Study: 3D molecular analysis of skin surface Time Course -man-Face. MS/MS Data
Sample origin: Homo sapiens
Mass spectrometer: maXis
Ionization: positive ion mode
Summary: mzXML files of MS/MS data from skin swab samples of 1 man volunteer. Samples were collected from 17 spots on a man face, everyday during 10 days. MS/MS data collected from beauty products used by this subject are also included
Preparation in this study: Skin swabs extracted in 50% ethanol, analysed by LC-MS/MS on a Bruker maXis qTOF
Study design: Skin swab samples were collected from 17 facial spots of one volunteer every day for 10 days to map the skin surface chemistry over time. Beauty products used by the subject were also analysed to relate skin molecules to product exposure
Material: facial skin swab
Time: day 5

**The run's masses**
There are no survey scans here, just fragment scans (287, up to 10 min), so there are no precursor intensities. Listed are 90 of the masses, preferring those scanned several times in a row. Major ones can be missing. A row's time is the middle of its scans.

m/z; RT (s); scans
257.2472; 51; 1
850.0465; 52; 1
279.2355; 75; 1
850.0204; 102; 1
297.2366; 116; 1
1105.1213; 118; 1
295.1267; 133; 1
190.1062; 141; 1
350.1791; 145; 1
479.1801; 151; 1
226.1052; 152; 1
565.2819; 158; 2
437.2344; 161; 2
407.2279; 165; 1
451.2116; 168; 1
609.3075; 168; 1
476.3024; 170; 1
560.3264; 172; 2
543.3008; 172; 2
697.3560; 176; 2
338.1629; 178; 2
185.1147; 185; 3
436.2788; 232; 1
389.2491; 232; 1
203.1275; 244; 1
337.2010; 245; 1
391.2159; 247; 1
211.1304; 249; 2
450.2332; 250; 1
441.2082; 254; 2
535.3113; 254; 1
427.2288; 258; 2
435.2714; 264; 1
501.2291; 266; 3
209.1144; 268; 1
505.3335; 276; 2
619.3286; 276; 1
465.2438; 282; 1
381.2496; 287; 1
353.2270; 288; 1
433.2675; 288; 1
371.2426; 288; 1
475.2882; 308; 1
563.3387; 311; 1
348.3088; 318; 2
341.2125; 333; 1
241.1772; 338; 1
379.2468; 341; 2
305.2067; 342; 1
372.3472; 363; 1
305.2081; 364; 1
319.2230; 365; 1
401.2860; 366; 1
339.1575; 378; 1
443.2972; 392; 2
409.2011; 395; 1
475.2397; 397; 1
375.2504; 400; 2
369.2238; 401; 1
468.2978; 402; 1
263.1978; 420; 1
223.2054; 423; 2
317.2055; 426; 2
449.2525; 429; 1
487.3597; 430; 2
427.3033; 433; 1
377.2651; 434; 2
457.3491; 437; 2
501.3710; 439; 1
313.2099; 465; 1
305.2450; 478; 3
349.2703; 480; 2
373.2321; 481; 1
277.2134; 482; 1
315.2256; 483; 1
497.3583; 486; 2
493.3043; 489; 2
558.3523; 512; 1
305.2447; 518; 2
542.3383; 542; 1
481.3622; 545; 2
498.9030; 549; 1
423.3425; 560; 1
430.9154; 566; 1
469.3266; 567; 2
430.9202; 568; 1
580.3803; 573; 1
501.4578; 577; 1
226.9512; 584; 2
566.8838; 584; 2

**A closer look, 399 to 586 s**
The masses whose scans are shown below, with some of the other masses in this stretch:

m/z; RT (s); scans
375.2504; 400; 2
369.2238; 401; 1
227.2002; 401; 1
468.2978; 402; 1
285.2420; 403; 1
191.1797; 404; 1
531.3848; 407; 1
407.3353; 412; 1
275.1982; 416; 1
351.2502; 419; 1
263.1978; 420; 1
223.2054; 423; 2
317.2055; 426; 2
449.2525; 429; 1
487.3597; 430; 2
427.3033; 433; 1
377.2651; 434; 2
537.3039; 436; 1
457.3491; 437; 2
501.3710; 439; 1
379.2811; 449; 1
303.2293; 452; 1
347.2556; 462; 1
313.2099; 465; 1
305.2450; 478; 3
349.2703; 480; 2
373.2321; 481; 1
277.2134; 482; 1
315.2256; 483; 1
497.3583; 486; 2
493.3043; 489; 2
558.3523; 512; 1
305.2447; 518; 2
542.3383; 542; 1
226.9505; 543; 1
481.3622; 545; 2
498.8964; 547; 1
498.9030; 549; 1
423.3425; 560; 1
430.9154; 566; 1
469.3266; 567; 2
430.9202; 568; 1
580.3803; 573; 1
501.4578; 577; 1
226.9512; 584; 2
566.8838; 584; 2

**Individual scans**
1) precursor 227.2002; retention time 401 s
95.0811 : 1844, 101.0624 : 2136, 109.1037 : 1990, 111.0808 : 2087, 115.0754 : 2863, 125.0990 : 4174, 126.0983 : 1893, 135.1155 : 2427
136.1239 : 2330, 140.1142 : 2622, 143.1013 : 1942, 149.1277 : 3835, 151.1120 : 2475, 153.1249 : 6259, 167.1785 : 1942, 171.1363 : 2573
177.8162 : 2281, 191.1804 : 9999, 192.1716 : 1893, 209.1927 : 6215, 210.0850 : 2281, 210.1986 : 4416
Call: The ion is C14H27O2+. Some main peaks are unassigned, so the spectrum may be mixed.

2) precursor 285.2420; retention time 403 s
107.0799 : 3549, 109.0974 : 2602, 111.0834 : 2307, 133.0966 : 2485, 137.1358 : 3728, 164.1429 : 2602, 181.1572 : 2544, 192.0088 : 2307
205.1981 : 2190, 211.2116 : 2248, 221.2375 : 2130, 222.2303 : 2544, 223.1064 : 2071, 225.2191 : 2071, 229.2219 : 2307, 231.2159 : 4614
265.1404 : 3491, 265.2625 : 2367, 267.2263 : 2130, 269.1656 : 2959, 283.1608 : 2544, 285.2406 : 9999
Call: Ion formula probably C17H33O3+. This ion alone may not settle the call. Some main peaks are unassigned, so the spectrum may be mixed.

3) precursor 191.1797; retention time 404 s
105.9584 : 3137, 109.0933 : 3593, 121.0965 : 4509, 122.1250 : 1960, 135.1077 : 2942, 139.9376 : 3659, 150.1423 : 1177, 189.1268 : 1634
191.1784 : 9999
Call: Ion formula probably C14H23+. This ion alone may not settle the call. Some main peaks are unassigned, so the spectrum may be mixed.

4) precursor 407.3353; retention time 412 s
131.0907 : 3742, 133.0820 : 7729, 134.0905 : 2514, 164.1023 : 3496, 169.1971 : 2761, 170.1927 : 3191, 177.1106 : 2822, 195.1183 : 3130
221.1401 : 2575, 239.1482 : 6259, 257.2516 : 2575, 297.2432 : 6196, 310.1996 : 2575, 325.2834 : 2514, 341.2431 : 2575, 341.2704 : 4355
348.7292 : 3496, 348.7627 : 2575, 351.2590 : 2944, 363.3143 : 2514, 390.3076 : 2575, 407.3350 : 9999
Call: Ion formula probably C22H47O6+. Some main peaks are unassigned, so the spectrum may be mixed.

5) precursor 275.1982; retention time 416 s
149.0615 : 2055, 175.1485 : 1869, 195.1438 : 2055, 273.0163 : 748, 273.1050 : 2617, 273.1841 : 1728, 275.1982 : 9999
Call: Ion formula probably C16H28NaO2+. This ion alone may not settle the call.

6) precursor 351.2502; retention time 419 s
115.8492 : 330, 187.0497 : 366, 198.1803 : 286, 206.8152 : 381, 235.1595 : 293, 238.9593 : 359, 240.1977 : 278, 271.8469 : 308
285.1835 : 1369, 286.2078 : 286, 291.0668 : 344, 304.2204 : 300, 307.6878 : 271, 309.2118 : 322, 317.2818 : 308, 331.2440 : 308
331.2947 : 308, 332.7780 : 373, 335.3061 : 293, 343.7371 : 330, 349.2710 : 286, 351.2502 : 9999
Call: The ion is C19H36NaO4+. This ion alone may not settle the call.

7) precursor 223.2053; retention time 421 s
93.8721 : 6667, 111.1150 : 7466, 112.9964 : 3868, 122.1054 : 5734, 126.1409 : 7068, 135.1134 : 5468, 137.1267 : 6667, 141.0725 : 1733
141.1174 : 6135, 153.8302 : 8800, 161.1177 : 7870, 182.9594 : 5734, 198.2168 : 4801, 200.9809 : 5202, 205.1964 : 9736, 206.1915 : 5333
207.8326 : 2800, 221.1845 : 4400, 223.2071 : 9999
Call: Tentatively Guaiol(-), CC1CCC(C(C)(C)O)CC2=C1CCC2C or a related isomer (C15H26O, [M+H]+). Some main peaks are unassigned, so the spectrum may be mixed.

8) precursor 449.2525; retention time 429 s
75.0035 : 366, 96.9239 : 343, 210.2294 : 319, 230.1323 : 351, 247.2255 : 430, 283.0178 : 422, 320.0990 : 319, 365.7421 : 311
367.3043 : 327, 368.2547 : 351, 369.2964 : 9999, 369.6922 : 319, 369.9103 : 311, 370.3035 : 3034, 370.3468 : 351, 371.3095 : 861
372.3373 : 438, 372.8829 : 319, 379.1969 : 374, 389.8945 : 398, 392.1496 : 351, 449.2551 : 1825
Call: Tentatively 2-[2-(2-tetradecoxyethoxy)ethoxy]ethyl hydrogen sulfate, CCCCCCCCCCCCCCOCCOCCOCCOS(=O)(=O)O or a related isomer (C20H42O7S, [M+Na]+).
Fragment ions: 247.2255: C14H31O3+; 369.2964: C20H42NaO4+; 449.2551: C20H42NaO7S+ (precursor)

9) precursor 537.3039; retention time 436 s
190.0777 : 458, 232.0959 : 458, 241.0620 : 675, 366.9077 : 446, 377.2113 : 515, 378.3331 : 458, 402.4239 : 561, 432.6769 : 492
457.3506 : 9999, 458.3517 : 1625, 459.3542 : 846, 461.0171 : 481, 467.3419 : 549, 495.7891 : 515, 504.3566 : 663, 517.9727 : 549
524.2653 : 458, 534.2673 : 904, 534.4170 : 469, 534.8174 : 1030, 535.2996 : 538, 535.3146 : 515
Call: Ion formula probably C24H50NaO9S+. This ion alone may not settle the call.
Fragment ions: 377.2113: C16H34NaO8+; 457.3506: C24H50NaO6+

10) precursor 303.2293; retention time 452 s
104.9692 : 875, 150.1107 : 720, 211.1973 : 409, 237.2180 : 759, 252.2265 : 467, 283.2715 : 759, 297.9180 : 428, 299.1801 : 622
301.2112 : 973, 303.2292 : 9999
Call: Ion formula probably C18H32NaO2+. This ion alone may not settle the call.

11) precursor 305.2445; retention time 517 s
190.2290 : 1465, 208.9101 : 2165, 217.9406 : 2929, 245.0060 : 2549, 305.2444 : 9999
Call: Ion formula probably C18H34NaO2+. This ion alone may not settle the call.

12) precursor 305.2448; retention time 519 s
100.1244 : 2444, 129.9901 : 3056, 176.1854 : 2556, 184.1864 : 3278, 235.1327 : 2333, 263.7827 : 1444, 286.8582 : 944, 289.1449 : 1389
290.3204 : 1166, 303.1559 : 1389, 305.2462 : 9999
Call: Ion formula probably C18H34NaO2+. This ion alone may not settle the call.

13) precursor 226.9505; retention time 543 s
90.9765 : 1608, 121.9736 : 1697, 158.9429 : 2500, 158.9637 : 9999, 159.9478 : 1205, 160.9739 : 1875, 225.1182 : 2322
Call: Reads as salt cluster ion.

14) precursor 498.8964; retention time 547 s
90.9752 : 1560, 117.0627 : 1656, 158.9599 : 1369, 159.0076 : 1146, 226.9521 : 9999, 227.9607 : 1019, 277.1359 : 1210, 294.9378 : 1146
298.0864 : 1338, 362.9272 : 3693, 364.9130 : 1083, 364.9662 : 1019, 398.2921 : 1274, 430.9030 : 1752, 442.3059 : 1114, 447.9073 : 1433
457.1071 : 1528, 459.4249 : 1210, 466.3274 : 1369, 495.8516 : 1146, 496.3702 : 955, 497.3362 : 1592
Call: Reads as inorganic or metal-containing ion. This scan alone may not settle the call.

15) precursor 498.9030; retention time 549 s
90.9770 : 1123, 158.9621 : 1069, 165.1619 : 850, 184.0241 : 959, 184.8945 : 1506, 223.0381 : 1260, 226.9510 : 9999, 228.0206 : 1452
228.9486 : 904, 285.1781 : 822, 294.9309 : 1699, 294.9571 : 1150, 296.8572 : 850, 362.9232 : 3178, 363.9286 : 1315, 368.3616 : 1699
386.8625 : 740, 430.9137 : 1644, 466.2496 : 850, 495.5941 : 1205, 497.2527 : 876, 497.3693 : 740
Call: Reads as salt cluster ion. This scan alone may not settle the call.

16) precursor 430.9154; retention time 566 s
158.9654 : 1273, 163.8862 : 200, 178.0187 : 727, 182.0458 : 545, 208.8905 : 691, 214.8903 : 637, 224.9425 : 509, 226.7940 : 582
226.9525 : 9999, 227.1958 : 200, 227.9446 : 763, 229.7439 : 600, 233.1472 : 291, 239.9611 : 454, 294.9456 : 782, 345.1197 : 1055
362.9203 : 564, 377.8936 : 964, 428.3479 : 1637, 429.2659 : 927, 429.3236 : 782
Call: Reads as salt cluster ion.

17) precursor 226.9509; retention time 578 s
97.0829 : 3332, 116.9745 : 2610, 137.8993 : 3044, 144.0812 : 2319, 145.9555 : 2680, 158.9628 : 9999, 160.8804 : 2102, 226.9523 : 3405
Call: Reads as salt cluster ion.

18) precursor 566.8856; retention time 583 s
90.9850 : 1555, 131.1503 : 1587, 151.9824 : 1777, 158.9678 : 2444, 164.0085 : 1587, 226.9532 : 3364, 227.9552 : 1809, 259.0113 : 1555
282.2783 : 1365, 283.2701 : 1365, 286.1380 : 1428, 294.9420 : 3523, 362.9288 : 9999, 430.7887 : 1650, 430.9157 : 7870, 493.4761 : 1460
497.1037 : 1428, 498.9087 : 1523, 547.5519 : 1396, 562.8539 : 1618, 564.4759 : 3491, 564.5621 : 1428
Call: Reads as salt cluster ion. This scan alone may not settle the call.

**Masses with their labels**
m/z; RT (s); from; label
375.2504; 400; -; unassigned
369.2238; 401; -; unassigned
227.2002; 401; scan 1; probably C14H27O2+ (the spectrum may be mixed)
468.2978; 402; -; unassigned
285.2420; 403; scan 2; tentatively C17H33O3+ (the spectrum may be mixed)
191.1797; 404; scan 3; tentatively C14H23+ (the spectrum may be mixed)
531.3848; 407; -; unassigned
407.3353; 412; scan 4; tentatively C22H47O6+ (the spectrum may be mixed)
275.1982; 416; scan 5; tentatively C16H28NaO2+
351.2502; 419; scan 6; probably C19H36NaO4+
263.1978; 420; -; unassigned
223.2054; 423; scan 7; tentatively Guaiol(-) or an isomer, C15H26O [M+H]+ (the spectrum may be mixed)
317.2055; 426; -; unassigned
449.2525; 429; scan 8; tentatively 2-[2-(2-tetradecoxyethoxy)ethoxy]ethyl hydrogen sulfate or an isomer, C20H42O7S [M+Na]+, usually a lab contaminant
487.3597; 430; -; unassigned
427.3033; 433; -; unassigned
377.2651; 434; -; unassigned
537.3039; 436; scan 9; tentatively C24H50NaO9S+
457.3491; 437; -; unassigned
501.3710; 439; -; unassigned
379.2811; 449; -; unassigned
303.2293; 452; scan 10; tentatively C18H32NaO2+
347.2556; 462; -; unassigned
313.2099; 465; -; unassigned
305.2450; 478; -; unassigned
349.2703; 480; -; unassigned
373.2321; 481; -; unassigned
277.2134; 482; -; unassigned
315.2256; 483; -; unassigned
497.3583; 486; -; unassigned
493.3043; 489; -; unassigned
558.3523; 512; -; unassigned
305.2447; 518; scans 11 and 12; tentatively C18H34NaO2+
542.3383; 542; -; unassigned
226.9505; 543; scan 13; probably a salt cluster ion
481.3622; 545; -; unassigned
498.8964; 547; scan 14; probably an inorganic or metal-containing ion
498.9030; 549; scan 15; probably a salt cluster ion
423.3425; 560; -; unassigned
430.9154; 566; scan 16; probably a salt cluster ion
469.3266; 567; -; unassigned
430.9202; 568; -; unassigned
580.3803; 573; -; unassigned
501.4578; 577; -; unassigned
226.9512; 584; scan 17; probably a salt cluster ion
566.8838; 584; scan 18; probably a salt cluster ion